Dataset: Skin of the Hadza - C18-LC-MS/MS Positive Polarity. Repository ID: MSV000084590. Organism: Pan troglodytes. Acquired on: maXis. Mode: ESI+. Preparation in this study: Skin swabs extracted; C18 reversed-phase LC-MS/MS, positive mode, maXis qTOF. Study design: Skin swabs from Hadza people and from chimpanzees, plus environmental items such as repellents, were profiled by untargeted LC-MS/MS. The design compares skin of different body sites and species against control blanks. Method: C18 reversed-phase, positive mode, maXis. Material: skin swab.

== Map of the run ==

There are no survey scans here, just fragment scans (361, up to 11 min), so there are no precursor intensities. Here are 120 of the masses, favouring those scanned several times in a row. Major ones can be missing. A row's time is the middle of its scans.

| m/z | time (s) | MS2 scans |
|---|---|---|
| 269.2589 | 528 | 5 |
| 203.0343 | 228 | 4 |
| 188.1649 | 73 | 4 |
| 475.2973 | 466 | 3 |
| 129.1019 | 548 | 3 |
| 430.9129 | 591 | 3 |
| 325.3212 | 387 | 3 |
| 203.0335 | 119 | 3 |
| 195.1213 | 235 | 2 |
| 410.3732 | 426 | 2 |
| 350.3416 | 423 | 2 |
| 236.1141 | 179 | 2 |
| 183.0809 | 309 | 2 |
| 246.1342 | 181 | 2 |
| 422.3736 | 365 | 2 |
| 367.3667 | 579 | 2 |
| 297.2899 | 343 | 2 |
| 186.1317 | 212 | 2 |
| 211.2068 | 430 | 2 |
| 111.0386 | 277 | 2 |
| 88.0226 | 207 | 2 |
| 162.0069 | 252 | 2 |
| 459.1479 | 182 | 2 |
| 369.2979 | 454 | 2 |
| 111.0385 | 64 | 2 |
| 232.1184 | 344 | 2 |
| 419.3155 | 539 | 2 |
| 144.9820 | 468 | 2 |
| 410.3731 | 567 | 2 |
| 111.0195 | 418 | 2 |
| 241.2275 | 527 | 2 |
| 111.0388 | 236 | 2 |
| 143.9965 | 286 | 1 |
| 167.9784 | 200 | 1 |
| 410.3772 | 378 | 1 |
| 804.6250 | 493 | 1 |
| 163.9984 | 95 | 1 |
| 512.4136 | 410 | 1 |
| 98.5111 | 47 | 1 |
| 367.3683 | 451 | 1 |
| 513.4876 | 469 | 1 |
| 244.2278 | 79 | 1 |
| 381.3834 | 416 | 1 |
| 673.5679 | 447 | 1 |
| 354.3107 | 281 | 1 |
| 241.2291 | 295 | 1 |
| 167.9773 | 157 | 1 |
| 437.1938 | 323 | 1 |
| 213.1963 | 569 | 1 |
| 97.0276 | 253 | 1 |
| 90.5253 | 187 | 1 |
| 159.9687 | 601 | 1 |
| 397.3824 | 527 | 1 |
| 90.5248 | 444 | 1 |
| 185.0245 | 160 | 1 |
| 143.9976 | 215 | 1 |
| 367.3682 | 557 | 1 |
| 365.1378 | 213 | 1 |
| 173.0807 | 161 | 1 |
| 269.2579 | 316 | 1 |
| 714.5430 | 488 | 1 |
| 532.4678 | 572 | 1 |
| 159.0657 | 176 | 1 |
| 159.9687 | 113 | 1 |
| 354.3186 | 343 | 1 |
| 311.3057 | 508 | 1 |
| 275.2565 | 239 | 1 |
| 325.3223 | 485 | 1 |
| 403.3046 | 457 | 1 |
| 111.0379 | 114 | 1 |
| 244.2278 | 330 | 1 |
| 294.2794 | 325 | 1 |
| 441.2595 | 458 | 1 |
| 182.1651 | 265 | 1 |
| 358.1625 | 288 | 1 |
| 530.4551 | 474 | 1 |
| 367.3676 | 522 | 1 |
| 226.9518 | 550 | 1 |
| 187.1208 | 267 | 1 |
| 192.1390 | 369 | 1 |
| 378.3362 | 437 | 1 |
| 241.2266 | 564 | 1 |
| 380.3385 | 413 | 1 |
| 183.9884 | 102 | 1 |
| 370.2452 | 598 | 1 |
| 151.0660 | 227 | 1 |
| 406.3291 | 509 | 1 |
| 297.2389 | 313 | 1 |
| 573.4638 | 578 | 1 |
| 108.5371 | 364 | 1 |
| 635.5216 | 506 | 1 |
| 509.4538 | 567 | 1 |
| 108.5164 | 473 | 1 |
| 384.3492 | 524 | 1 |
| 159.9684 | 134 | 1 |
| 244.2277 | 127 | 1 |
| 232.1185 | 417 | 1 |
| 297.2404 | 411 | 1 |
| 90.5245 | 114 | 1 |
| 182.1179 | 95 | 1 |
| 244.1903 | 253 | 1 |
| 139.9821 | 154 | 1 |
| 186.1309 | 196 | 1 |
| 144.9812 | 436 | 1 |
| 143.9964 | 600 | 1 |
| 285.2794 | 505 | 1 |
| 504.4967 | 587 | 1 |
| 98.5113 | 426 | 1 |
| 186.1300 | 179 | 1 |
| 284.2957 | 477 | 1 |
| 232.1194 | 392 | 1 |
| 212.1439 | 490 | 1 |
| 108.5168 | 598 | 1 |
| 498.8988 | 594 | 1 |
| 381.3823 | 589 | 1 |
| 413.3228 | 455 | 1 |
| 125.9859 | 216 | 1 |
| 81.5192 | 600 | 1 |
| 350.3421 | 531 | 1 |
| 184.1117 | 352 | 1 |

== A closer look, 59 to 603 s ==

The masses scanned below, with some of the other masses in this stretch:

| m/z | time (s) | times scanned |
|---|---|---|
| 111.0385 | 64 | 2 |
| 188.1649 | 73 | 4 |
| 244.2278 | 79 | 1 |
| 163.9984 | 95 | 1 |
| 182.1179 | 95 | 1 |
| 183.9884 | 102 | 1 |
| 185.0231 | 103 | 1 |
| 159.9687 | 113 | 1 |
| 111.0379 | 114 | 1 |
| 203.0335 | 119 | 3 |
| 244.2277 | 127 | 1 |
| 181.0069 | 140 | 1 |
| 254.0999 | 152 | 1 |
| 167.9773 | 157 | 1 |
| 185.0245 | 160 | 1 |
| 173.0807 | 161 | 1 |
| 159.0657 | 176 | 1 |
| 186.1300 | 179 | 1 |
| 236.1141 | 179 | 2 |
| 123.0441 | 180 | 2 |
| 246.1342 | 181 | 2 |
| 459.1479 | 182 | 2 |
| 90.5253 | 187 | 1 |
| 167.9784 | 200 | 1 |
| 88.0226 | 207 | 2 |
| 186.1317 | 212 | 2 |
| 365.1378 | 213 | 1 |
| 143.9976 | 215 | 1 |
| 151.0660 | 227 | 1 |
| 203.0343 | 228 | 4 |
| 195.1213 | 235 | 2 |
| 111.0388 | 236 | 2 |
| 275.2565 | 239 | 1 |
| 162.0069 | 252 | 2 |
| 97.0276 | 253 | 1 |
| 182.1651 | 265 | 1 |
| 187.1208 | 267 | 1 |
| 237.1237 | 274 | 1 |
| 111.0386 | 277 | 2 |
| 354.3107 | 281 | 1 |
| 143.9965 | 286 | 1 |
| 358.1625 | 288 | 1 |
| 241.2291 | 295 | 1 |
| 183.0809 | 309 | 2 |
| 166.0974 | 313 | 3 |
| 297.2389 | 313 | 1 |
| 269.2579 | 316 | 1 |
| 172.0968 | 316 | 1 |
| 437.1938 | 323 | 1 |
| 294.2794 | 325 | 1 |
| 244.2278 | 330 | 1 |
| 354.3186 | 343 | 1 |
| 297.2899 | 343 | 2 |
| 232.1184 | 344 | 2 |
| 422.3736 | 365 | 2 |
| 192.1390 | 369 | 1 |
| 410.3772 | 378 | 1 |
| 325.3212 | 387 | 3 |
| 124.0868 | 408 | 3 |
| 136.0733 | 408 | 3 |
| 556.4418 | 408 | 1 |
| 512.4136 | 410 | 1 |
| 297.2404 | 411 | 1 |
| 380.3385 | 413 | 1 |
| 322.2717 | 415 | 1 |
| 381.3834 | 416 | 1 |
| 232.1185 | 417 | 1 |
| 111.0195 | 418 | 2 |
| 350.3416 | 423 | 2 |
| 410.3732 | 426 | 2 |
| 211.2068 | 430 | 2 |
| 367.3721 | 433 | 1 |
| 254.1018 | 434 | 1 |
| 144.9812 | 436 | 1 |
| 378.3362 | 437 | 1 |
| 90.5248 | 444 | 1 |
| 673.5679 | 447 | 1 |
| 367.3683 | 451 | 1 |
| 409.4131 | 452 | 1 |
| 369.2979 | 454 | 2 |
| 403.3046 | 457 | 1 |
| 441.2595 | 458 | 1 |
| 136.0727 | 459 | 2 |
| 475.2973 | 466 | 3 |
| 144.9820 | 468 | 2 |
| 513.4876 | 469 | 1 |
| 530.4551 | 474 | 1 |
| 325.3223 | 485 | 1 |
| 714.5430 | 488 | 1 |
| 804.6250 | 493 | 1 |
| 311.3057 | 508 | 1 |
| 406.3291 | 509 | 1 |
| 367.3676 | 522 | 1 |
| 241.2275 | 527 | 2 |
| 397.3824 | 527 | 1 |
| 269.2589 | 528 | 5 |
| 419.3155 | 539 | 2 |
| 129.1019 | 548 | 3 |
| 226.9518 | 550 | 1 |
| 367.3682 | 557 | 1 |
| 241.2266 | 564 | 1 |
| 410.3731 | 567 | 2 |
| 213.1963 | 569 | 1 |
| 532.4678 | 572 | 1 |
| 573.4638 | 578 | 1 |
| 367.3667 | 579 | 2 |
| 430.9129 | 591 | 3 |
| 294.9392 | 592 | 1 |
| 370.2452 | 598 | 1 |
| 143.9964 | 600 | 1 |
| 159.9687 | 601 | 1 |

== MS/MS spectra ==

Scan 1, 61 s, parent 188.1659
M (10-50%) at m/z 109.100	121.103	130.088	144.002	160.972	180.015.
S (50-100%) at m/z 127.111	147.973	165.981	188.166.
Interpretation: Ion C10H22NO2+, likely [M+H]+ of C10H21NO2; structure open. Much of the strong signal is not assigned to this ion.

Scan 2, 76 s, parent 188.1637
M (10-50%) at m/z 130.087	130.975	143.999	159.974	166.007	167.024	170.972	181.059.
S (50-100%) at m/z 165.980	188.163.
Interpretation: Tentative composition C10H22NO2+. A better scan would help confirm this. Much of the strong signal is not assigned to this ion.

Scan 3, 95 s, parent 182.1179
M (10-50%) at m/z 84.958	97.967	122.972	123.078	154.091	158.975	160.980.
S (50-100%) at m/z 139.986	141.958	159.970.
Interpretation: Tentative composition C10H16NO2+. Much of the strong signal is not assigned to this ion.

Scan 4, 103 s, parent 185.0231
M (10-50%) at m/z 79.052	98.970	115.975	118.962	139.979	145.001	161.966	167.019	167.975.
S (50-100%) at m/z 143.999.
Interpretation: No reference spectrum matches. No confident formula.

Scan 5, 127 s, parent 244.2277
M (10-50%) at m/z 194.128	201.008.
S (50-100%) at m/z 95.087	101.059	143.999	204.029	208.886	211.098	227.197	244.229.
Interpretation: Tentative composition C14H30NO2+. Much of the strong signal is not assigned to this ion.

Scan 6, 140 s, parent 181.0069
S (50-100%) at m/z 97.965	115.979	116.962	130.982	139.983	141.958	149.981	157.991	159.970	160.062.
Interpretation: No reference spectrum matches. No confident formula.

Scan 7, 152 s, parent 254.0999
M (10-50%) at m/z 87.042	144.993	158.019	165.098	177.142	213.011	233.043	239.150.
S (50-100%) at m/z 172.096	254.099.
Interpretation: The ion is C10H17NNaO5+. A better scan would help confirm this.

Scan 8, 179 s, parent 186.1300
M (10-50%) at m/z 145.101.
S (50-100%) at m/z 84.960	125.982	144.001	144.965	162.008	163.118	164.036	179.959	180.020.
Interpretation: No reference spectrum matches. No confident formula.

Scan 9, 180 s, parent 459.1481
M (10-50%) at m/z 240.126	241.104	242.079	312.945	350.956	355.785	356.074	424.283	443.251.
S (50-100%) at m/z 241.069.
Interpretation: Tentative composition C18H28NaO12+. This ion alone may not settle the call. Much of the strong signal is not assigned to this ion.

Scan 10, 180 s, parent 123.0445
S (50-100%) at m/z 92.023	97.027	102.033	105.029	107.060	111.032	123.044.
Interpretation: Tentative composition C7H7O2+. Much of the strong signal is not assigned to this ion.

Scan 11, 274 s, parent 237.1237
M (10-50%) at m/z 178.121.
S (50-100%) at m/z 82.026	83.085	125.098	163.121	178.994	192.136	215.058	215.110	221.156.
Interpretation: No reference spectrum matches. No confident formula. Fragments with one fitting formula: 125.098 C8H13O+, 83.085 C6H11+.

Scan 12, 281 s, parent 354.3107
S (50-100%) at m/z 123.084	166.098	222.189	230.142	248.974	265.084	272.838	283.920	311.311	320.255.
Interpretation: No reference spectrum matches. No confident formula.

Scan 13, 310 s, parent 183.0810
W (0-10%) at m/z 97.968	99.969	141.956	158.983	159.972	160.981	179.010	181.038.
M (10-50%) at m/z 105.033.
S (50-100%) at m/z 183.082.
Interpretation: Tentatively Benzophenone, O=C(c1ccccc1)c1ccccc1 (C13H10O, [M+H]+).
Ranked candidates for C13H10O [M+H]+: Benzophenone, O=C(c1ccccc1)c1ccccc1 56%; Atractylodin, CC=CC#CC#CC=Cc1ccco1 4%; something else 40%
Assigned peaks: 183.082 = C13H11O+ (precursor); 105.033 = C7H5O+ (loss of C6H6)

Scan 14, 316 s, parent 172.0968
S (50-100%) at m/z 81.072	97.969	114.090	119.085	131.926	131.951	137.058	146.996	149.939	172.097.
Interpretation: Tentative composition C8H14NO3+. A better scan would help confirm this. Much of the strong signal is not assigned to this ion.

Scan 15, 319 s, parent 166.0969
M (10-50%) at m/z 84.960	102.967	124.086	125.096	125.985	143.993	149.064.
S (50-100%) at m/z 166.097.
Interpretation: Tentative composition C8H12N3O+. A better scan would help confirm this.

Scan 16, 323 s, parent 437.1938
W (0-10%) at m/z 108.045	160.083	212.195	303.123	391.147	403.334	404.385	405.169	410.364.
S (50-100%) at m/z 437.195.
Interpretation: Tentative composition C24H30NaO6+. This ion alone may not settle the call.

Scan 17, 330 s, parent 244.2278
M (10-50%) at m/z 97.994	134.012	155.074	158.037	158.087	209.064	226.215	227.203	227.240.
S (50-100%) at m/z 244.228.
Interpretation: The ion is C14H30NO2+.

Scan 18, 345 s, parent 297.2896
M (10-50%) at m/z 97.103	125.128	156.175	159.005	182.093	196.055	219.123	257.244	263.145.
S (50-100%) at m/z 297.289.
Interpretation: Tentative composition C18H37N2O+. A better scan would help confirm this.

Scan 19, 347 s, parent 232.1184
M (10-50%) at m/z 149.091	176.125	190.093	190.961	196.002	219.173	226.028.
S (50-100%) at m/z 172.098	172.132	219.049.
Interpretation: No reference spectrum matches. No confident formula. Mass differences fit C2H4O2 to 172.098.

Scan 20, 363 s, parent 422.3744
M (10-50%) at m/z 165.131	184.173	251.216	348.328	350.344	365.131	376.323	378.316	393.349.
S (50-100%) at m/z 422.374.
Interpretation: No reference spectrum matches. Tentative formulas, best first: C25H48N3O2+, score 0.60. The first would be C25H47N3O2 as [M+H]+. Assuming C25H48N3O2+: assigned ions: 393.349 C24H45N2O2+, 376.323 C24H42NO2+, 350.344 C23H44NO+, 348.328 C23H42NO+.

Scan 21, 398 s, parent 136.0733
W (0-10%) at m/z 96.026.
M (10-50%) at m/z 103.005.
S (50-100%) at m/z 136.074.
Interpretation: Tentative composition C6H11NNaO+. A better scan would help confirm this.

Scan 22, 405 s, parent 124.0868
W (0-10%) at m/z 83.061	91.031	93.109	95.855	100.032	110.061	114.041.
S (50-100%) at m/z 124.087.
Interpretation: Tentative composition C6H10N3+. A better scan would help confirm this.

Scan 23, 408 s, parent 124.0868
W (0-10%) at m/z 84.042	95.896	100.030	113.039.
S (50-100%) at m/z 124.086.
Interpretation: Tentative composition C6H10N3+. A better scan would help confirm this.

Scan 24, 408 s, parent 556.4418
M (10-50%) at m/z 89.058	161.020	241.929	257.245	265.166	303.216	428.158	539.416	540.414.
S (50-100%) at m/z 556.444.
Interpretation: Tentative composition C28H62NO9+. Much of the strong signal is not assigned to this ion.

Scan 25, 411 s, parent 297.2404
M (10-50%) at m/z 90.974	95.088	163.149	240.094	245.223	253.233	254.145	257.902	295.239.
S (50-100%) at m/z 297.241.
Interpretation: Tentative composition C18H33O3+. A better scan would help confirm this.

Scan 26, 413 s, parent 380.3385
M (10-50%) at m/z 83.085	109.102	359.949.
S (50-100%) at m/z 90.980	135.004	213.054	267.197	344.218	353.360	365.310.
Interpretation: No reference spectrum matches. No confident formula. Fragments with one fitting formula: 109.102 C8H13+, 83.085 C6H11+.

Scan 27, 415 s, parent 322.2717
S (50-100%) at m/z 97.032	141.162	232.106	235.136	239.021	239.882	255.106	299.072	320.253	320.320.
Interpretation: Tentative composition C18H37NNaO2+. This ion alone may not settle the call. Much of the strong signal is not assigned to this ion.

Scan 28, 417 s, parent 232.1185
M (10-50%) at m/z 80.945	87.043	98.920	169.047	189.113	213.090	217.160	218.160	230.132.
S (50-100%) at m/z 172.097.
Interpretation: Tentative composition C10H18NO5+. Much of the strong signal is not assigned to this ion.

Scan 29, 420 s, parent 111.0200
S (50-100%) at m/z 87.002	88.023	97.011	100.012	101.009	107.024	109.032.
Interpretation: Tentative composition C2H8O3P+. A better scan would help confirm this. Much of the strong signal is not assigned to this ion.

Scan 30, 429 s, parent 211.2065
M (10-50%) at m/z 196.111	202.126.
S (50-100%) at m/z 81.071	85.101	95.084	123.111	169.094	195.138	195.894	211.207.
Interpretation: Tentative composition C14H27O+. A better scan would help confirm this. Much of the strong signal is not assigned to this ion.

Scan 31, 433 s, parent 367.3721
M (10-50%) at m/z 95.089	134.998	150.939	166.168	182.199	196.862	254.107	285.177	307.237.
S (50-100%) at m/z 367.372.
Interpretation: Tentative composition C23H47N2O+. A better scan would help confirm this. Much of the strong signal is not assigned to this ion.

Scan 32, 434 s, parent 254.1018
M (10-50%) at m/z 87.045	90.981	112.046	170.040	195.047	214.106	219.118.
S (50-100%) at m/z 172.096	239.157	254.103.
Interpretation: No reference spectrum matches. No confident formula. Fragments with one fitting formula: 87.045 C4H7O2+.

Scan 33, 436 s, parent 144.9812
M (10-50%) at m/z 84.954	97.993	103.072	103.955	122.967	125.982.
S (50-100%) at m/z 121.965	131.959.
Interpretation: Reads as inorganic or metal-containing ion.

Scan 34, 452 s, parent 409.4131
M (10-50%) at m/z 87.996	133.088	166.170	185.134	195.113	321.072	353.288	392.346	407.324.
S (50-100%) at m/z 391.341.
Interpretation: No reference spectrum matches. No confident formula.

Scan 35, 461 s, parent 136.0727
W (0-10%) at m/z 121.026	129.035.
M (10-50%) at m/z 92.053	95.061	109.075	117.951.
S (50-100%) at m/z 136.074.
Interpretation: Tentative composition C6H11NNaO+. This ion alone may not settle the call.

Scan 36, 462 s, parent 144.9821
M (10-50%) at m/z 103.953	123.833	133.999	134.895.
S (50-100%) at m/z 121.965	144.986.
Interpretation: Reads as iron adduct ion (FeC3H7NO2+). A better scan would help confirm this.

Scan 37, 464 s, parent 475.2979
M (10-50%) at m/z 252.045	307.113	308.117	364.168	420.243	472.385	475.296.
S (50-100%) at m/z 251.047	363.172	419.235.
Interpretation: Tentative composition C28H44O4P+. A better scan would help confirm this.

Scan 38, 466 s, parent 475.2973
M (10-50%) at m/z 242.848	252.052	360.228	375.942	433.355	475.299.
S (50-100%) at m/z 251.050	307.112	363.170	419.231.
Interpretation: Tentative composition C28H44O4P+. A better scan would help confirm this.

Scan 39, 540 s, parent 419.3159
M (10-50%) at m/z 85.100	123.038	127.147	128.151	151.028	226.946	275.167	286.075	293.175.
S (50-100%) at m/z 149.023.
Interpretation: Ion C26H43O4+, likely [M+H]+ of C26H42O4; structure open. Much of the strong signal is not assigned to this ion.

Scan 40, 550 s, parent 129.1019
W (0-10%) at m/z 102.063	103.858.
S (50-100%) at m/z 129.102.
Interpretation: The ion is C6H13N2O+. A better scan would help confirm this.

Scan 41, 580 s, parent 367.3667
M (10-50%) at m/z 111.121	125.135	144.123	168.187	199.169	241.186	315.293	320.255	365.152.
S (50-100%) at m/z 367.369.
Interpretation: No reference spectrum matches. No confident formula.

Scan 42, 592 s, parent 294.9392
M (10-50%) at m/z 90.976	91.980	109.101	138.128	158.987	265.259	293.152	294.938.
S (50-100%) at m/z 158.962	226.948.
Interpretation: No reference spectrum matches. No confident formula.

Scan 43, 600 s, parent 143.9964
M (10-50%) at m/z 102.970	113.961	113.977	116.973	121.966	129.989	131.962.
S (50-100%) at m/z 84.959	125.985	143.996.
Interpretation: Reads as inorganic or metal-containing ion. A better scan would help confirm this.

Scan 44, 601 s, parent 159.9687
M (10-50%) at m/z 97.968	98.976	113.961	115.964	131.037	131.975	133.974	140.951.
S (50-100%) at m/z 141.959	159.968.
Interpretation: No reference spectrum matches. No confident formula. Mass differences fit H2O to 141.959, CO to 131.975.

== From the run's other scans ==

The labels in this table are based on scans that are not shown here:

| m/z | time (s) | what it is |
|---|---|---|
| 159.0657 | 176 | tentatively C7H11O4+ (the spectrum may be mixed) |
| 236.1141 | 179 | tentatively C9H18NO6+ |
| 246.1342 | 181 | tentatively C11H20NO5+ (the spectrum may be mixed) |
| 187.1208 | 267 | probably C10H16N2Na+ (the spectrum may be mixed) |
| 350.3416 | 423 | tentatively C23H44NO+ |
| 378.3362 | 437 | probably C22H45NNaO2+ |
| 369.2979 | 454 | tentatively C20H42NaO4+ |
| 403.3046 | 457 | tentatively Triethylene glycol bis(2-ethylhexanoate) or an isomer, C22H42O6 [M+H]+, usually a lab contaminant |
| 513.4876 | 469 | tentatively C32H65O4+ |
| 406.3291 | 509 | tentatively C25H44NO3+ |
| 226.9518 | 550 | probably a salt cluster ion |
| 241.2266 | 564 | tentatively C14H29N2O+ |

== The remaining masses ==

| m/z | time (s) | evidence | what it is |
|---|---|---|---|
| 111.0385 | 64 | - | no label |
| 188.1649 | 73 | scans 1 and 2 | probably C10H21NO2 [M+H]+ (the spectrum may be mixed) |
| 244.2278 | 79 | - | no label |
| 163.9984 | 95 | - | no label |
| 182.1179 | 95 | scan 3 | tentatively C10H16NO2+ (the spectrum may be mixed) |
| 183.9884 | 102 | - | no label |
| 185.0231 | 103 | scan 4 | no label |
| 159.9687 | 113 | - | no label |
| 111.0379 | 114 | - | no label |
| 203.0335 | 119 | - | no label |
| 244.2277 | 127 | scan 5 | tentatively C14H30NO2+ (the spectrum may be mixed) |
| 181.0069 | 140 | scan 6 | no label |
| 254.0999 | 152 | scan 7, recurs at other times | probably C10H17NNaO5+ (perhaps background, or a peak's tail) |
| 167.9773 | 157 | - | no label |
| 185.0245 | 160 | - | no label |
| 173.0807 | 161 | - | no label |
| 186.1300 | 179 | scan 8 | no label |
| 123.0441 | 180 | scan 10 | tentatively C7H7O2+ (the spectrum may be mixed) |
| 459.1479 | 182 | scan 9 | tentatively C18H28NaO12+ (the spectrum may be mixed) |
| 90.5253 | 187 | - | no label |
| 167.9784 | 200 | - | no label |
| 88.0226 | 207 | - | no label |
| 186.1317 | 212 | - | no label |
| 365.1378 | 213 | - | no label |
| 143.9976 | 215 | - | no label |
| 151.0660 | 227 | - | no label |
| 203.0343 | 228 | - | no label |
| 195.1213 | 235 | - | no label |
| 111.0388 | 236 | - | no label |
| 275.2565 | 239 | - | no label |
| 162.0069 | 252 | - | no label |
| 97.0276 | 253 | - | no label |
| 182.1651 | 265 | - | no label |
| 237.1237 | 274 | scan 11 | no label |
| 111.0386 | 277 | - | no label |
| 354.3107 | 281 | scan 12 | no label |
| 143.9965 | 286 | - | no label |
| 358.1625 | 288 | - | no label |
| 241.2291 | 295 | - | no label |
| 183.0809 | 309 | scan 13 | tentatively Benzophenone, C13H10O [M+H]+, usually a lab contaminant |
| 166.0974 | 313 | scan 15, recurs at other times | tentatively C8H12N3O+ (perhaps background, or a peak's tail) |
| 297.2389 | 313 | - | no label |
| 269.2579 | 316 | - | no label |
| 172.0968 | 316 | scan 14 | tentatively C8H14NO3+ (the spectrum may be mixed) |
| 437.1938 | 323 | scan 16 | tentatively C24H30NaO6+ |
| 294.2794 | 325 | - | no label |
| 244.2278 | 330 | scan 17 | probably C14H30NO2+ |
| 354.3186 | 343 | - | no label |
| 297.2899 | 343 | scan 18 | tentatively C18H37N2O+ |
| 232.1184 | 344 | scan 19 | no label |
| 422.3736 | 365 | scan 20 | no label |
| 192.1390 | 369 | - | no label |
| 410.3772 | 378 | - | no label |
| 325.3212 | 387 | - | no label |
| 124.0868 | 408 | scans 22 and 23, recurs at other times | tentatively C6H10N3+ (perhaps background, or a peak's tail) |
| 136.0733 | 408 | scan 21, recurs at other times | tentatively C6H11NNaO+ (perhaps background, or a peak's tail) |
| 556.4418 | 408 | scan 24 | tentatively C28H62NO9+ (the spectrum may be mixed) |
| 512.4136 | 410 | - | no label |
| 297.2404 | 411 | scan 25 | tentatively C18H33O3+ |
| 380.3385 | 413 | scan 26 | no label |
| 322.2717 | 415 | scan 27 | tentatively C18H37NNaO2+ (the spectrum may be mixed) |
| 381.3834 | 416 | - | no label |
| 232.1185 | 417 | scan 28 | tentatively C10H18NO5+ (the spectrum may be mixed) |
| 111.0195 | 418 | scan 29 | tentatively C2H8O3P+ (the spectrum may be mixed) |
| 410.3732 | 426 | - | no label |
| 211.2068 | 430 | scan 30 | tentatively C14H27O+ (the spectrum may be mixed) |
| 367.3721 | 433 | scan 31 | tentatively C23H47N2O+ (the spectrum may be mixed) |
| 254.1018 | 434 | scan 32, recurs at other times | no label (perhaps background, or a peak's tail) |
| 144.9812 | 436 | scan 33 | probably an inorganic or metal-containing ion |
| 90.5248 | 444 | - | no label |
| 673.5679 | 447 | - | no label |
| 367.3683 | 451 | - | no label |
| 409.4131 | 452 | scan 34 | no label |
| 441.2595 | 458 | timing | probably [M+K]+ of the molecule that gives 403.3046 (tentatively Triethylene glycol bis(2-ethylhexanoate) or an isomer), usually a lab contaminant |
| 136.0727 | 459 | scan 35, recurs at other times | tentatively C6H11NNaO+ (perhaps background, or a peak's tail) |
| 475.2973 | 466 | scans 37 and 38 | tentatively C28H44O4P+ |
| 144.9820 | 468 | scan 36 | probably an iron adduct ion |
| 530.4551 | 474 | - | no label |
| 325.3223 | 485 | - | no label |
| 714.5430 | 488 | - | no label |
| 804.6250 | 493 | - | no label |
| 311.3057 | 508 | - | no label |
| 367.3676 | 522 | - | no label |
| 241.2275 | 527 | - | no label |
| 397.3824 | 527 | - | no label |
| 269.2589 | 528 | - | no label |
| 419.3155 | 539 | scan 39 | probably C26H42O4 [M+H]+ (the spectrum may be mixed) |
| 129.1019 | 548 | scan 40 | probably C6H13N2O+ |
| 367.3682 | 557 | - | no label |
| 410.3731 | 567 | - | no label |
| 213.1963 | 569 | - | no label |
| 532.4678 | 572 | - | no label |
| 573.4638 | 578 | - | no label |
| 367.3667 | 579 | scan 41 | no label |
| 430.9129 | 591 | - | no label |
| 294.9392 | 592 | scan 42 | no label |
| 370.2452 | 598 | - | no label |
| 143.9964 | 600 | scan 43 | probably an inorganic or metal-containing ion |
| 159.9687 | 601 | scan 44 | no label |

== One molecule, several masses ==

- At 457 s, 2 masses probably come from one molecule, tentatively Triethylene glycol bis(2-ethylhexanoate) or an isomer (C22H42O6), usually a lab contaminant: 403.3046 [M+H]+ and 441.2595 [M+K]+.